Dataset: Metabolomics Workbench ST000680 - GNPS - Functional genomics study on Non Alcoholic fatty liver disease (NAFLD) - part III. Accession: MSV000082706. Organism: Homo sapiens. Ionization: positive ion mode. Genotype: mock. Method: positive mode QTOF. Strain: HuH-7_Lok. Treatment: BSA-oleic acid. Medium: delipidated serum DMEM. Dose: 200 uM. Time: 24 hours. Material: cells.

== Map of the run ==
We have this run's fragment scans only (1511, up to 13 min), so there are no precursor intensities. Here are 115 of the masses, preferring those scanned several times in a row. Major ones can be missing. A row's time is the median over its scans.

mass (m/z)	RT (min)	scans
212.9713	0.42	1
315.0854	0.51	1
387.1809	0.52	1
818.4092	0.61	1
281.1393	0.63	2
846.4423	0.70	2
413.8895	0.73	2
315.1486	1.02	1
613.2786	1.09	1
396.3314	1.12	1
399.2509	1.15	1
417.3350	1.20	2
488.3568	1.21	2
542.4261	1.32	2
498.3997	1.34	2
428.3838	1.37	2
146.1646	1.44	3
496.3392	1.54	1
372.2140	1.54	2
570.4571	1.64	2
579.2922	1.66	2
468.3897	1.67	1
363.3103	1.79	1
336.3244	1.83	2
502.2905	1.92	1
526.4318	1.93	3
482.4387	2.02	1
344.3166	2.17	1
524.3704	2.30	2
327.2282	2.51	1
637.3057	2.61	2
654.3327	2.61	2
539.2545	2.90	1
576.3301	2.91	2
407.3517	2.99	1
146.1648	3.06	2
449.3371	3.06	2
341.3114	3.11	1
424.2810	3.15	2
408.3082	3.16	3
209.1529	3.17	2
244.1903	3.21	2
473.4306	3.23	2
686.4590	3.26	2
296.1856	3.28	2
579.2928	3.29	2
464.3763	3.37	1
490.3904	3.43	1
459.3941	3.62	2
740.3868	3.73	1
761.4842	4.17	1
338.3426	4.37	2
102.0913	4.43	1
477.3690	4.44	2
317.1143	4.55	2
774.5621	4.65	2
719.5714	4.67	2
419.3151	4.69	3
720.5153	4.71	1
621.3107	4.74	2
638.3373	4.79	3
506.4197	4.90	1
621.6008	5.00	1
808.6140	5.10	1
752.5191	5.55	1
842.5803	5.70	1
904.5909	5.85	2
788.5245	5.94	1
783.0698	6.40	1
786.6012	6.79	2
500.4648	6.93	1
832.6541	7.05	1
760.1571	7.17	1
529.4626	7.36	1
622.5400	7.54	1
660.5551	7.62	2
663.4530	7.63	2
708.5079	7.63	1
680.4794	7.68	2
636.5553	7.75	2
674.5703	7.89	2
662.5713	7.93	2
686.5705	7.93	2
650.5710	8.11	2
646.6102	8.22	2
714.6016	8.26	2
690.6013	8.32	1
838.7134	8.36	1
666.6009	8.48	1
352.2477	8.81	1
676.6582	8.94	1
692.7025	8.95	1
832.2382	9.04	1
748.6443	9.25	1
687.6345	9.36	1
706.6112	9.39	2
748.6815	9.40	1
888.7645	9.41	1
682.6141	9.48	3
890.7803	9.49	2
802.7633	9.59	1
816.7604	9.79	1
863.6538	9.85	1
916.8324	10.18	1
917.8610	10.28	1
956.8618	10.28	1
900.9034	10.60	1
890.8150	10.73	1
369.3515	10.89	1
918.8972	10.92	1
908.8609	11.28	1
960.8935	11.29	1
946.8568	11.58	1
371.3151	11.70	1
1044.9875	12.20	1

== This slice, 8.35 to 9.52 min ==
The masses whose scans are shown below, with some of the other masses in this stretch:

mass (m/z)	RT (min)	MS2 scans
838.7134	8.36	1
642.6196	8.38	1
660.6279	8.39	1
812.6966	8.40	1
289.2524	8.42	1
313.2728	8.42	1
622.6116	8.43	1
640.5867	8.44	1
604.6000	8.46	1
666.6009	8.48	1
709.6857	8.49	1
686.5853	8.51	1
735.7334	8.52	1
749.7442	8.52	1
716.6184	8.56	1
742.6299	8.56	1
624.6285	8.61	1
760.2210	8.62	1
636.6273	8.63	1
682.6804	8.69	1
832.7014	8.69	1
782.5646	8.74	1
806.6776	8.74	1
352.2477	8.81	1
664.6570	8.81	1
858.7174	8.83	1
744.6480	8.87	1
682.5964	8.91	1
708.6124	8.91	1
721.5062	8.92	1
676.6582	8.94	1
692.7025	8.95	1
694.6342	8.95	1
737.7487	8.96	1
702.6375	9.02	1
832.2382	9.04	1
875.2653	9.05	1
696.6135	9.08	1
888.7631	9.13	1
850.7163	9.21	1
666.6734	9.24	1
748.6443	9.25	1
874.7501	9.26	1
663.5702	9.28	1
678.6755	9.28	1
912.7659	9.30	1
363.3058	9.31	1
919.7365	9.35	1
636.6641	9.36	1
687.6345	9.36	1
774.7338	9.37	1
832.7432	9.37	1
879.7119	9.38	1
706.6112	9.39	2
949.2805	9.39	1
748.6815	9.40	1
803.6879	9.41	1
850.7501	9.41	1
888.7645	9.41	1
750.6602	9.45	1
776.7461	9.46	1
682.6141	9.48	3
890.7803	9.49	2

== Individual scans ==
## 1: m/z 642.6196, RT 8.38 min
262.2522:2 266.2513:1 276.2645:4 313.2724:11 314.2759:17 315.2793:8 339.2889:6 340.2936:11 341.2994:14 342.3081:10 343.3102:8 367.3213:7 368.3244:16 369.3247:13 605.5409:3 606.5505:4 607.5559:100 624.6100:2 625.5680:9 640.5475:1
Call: Best ion formula, uncertain: C43H80NO2+. Another ion of the same compound would help confirm this. Some main peaks are unassigned, so the spectrum may be mixed.

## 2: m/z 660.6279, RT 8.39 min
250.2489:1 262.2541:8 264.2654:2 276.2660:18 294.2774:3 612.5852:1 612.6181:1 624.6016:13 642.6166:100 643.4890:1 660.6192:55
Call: Mass differences fit H2O to 642.6166. Formula candidates: C43H82NO3+ 0.90; C41H83NNaO3+ 0.09. Top candidate: [M+H]+ of C43H81NO3. Assuming C43H82NO3+: assigned ions: 642.6166 C43H80NO2+, 262.2541 C18H32N+.

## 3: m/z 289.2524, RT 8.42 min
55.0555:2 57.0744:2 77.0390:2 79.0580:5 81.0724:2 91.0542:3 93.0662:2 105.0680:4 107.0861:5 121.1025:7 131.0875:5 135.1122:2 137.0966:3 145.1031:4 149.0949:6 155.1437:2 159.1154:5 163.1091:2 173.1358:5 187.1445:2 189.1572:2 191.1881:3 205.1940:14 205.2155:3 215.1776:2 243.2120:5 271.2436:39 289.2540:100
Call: Composition C20H33O+; not identified further. This scan alone may not settle the call.

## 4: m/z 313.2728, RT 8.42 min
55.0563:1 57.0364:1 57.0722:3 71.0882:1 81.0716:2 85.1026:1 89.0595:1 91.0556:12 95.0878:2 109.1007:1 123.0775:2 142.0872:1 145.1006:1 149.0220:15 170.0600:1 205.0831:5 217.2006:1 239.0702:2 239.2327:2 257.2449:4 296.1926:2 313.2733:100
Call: Composition C19H37O3+; not identified further. May be an in-source fragment.

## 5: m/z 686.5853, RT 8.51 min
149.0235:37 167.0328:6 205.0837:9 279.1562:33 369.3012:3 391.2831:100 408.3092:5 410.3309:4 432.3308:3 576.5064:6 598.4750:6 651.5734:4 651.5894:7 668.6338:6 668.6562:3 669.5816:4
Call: Tentatively the lipid Cer 42:2;O2 (C42H81NO3, [M+K]+). Another ion of the same compound would help confirm this.

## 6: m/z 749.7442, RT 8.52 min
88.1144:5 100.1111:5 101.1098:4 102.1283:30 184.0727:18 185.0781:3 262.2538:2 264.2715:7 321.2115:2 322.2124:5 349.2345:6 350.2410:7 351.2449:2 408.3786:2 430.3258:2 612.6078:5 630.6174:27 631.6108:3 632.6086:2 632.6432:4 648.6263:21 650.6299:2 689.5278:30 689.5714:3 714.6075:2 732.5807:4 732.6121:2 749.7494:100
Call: Fragments with one fitting formula: 102.1283 C6H16N+, 100.1111 C6H14N+.

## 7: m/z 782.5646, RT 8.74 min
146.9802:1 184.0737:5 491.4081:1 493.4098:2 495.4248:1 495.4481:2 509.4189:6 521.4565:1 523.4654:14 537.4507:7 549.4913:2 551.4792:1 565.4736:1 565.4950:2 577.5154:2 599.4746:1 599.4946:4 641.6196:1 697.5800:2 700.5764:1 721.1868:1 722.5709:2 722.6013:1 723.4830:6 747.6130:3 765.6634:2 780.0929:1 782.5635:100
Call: Tentatively the lipid PC O-34:2;O (C42H82NO8P, [M+Na]+).
Peak formulas, by exact mass:
- 521.4565: C33H61O4+
- 722.5709: C39H81NO8P+
- 782.5635: C42H82NNaO8P+ (precursor)

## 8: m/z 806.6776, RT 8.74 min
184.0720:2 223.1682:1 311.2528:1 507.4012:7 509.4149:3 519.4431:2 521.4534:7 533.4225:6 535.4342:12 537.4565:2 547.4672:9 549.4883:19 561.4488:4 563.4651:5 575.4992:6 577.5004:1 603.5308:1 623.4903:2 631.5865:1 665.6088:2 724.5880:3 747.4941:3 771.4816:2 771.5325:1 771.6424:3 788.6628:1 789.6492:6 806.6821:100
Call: Mass differences fit NH3 to 789.6492, H2O + NH3 to 771.6424.

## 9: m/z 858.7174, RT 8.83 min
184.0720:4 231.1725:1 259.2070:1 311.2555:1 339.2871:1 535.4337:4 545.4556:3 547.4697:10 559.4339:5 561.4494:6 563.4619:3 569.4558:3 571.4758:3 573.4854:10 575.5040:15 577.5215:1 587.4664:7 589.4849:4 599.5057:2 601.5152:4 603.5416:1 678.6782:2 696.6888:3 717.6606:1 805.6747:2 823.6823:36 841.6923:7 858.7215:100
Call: Best ion formula, uncertain: C53H96NO7+.
Peak formulas, by exact mass:
- 535.4337: C33H59O5+
- 545.4556: C35H61O4+
- 547.4697: C35H63O4+
- 559.4339: C35H59O5+
- 561.4494: C35H61O5+
- 569.4558: C37H61O4+
- 573.4854: C37H65O4+
- 575.5040: C37H67O4+
- 587.4664: C37H63O5+
- 589.4849: C37H65O5+
- 599.5057: C39H67O4+
- 601.5152: C39H69O4+
- 678.6782: C44H88NO3+
- 696.6888: C44H90NO4+
- 823.6823: C53H91O6+
- 841.6923: C53H93O7+
- 858.7215: C53H96NO7+ (precursor)

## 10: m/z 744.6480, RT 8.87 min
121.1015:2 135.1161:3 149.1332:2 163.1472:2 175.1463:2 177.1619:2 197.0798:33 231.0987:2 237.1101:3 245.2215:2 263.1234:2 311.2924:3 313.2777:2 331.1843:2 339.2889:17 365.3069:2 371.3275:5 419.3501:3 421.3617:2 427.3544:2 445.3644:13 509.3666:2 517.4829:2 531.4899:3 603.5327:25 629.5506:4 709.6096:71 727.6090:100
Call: Best ion formula, uncertain: C45H87NNaO5+. Another ion of the same compound would help confirm this.
Peak formulas, by exact mass:
- 197.0798: C10H13O4+
- 339.2889: C21H39O3+
- 371.3275: C24H44NaO+
- 445.3644: C27H50NaO3+

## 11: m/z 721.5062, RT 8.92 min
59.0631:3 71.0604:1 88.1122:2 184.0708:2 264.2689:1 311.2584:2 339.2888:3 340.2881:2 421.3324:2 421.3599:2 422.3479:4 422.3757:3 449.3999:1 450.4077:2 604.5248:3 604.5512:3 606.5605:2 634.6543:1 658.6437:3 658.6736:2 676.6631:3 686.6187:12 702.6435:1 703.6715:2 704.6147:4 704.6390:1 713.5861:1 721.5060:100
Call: Fragments with one fitting formula: 88.1122 C5H14N+, 71.0604 C3H7N2+.

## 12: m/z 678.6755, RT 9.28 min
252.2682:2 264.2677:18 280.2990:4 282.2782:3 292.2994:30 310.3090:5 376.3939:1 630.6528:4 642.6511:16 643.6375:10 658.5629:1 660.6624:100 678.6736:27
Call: Tentatively the lipid Cer 44:1;O2 (C44H87NO3, [M+H]+).
Peak formulas, by exact mass:
- 264.2677: C18H34N+
- 292.2994: C20H38N+
- 310.3090: C20H40NO+
- 642.6511: C44H84NO+
- 643.6375: C44H83O2+
- 660.6624: C44H86NO2+
- 678.6736: C44H88NO3+ (precursor)

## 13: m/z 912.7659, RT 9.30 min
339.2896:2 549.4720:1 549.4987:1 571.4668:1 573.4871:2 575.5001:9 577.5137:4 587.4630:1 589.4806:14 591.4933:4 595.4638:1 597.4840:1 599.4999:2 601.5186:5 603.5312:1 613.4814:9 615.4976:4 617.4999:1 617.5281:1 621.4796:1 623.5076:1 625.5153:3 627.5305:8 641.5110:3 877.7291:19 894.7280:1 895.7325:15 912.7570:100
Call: Mass differences fit H2O + NH3 to 877.7291. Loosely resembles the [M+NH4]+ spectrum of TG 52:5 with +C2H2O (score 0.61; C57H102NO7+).

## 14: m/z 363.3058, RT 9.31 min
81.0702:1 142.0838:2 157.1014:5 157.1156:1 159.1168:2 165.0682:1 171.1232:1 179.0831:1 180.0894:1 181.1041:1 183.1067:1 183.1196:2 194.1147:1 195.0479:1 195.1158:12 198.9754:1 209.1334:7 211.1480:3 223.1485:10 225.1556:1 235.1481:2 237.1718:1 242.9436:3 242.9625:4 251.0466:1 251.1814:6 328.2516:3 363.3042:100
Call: Fragments with one fitting formula: 159.1168 C12H15+, 157.1014 C12H13+, 81.0702 C6H9+.

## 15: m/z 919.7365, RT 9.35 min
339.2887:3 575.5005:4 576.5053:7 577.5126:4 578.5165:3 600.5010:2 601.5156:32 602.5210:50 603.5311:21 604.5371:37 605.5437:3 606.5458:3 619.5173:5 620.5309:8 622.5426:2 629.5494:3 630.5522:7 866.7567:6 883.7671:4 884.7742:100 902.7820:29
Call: Composition C57H100NaO7+; not identified further. Another ion of the same compound would help confirm this.
Peak formulas, by exact mass:
- 577.5126: C35H70NaO4+

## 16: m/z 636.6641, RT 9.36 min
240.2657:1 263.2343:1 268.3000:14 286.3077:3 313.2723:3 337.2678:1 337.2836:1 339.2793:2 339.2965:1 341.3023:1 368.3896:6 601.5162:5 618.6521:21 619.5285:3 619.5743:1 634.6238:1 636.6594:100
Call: Mass differences fit H2O to 618.6521. Formula candidates: C42H86NO2+ 0.93. Top candidate: [M+H]+ of C42H85NO2. Assuming C42H86NO2+: fragment formulas: 618.6521 C42H84NO+, 368.3896 C24H50NO+, 268.3000 C18H38N+.

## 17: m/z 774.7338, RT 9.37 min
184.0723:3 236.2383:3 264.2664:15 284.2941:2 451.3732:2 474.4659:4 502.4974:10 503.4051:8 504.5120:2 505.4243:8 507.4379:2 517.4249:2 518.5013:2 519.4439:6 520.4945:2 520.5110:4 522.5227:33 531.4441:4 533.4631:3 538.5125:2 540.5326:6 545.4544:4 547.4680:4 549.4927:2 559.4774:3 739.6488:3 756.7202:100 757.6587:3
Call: C50H96NO4+; most likely C50H95NO4 as [M+H]+. No structure assigned.
Peak formulas, by exact mass:
- 502.4974: C34H64NO+
- 505.4243: C32H57O4+
- 522.5227: C34H68NO2+
- 540.5326: C34H70NO3+
- 756.7202: C50H94NO3+

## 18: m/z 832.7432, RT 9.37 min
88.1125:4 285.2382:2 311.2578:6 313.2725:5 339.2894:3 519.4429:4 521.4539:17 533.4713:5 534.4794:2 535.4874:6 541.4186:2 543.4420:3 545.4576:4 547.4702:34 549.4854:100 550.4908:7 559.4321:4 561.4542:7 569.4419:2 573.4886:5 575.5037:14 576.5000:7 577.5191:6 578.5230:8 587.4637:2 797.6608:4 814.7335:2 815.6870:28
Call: C52H98NO6+; most likely C52H94O6 as [M+NH4]+. No structure assigned.
Peak formulas, by exact mass:
- 311.2578: C19H35O3+
- 313.2725: C19H37O3+
- 519.4429: C33H59O4+
- 521.4539: C33H61O4+
- 545.4576: C35H61O4+
- 547.4702: C35H63O4+
- 549.4854: C35H65O4+
- 573.4886: C37H65O4+
- 575.5037: C37H67O4+
- 576.5000: C36H66NO4+
- 577.5191: C37H69O4+

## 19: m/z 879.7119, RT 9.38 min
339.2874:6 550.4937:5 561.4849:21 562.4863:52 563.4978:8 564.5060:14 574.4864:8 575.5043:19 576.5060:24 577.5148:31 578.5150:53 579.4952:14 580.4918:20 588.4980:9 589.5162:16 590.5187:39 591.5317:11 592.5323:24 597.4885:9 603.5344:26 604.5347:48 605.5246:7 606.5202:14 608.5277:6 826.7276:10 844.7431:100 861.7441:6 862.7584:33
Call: Best ion formula, uncertain: C55H95N2O6+. Another ion of the same compound would help confirm this.
Peak formulas, by exact mass:
- 339.2874: C21H39O3+
- 562.4863: C38H62N2O+•
- 563.4978: C31H67N2O6+
- 575.5043: C37H67O4+
- 577.5148: C32H69N2O6+
- 578.5150: C36H68NO4+
- 579.4952: C36H67O5+
- 580.4918: C35H66NO5+
- 588.4980: C37H66NO4+
- 597.4885: C39H65O4+
- 603.5344: C39H71O4+
- 605.5246: C37H69N2O4+

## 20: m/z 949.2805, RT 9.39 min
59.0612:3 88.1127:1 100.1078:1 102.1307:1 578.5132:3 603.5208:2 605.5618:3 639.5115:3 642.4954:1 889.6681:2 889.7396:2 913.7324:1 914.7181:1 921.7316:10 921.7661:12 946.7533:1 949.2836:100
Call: Fragments with one fitting formula: 88.1127 C5H14N+, 59.0612 C2H7N2+.

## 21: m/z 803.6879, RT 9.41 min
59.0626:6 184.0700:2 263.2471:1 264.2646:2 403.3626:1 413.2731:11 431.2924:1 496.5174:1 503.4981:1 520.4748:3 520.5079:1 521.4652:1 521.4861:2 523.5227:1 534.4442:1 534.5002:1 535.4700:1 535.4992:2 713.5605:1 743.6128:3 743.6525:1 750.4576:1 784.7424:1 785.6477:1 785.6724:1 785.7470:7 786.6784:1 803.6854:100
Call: Composition C49H91N2O6+; not identified further. Another ion of the same compound would help confirm this.

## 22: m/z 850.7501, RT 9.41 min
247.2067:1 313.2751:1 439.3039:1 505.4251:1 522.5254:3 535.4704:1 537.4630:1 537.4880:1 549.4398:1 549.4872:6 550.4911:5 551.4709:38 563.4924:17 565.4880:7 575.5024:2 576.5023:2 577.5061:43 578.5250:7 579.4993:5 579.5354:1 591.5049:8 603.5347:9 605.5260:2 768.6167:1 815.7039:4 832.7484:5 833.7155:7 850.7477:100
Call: Best ion formula, uncertain: C52H100NO7+.
Peak formulas, by exact mass:
- 522.5254: C34H68NO2+
- 549.4872: C35H65O4+
- 563.4924: C35H65NO4+•
- 575.5024: C37H67O4+
- 579.4993: C36H67O5+
- 603.5347: C39H71O4+
- 850.7477: C52H100NO7+ (precursor)

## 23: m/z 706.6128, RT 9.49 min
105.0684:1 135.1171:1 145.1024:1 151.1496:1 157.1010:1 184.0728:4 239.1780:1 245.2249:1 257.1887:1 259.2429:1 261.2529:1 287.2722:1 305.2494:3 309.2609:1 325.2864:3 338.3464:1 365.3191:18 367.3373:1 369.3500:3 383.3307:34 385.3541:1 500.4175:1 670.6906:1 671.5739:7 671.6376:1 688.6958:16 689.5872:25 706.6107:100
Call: Mass differences fit NH3 to 689.5872, H2O + NH3 to 671.5739.

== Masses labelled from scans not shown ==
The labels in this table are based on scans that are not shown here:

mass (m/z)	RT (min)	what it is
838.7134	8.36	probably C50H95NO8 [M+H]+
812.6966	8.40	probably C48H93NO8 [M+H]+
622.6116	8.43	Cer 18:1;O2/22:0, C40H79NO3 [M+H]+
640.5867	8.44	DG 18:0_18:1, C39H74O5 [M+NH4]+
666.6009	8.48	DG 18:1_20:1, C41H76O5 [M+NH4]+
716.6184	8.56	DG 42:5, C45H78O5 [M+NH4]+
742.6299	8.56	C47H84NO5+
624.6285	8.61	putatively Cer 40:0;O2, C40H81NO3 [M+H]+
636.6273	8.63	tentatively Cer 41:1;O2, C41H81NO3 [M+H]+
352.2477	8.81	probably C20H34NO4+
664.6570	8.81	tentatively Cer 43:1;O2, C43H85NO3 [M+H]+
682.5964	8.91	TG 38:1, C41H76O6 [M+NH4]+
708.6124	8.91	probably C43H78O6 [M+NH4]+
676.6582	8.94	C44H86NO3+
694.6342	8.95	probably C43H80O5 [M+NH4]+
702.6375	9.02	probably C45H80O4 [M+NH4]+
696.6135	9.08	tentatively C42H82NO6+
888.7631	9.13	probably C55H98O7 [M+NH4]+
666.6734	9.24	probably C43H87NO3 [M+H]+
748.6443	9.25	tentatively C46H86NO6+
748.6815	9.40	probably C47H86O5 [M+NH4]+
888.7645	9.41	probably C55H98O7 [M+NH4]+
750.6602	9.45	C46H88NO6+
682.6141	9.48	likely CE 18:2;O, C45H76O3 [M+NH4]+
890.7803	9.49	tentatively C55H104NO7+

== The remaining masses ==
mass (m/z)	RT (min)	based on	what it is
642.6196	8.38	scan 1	tentatively C43H80NO2+ (the spectrum may be mixed)
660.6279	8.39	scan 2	unassigned
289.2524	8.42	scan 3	probably C20H33O+
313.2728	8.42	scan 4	probably C19H37O3+
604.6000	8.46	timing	probably [M+H-H2O]+ of the molecule that gives 622.6116 (Cer 18:1;O2/22:0)
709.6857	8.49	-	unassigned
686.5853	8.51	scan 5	tentatively Cer 42:2;O2, C42H81NO3 [M+K]+
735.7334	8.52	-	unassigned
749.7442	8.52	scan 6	unassigned
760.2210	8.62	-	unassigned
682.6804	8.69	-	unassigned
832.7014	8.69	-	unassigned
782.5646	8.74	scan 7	tentatively PC O-34:2;O, C42H82NO8P [M+Na]+
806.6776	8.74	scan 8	unassigned
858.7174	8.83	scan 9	tentatively C53H96NO7+
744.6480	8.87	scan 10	tentatively C45H87NNaO5+
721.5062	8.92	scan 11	unassigned
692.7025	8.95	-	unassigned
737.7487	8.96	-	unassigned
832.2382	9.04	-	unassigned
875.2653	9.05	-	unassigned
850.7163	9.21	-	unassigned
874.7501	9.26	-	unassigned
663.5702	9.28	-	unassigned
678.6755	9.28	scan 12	tentatively Cer 44:1;O2, C44H87NO3 [M+H]+
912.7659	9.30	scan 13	unassigned
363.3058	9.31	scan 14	unassigned
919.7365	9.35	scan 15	probably C57H100NaO7+
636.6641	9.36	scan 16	unassigned
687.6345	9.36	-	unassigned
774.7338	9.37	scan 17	probably C50H95NO4 [M+H]+
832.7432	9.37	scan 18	probably C52H94O6 [M+NH4]+
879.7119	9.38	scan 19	tentatively C55H95N2O6+
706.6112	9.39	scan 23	unassigned
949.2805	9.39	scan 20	unassigned
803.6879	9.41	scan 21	probably C49H91N2O6+
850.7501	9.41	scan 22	tentatively C52H100NO7+
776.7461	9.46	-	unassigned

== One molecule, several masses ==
- At 8.43 min, 2 masses probably come from one molecule, Cer 18:1;O2/22:0 (C40H79NO3): 622.6116 [M+H]+ and 604.6000 [M+H-H2O]+.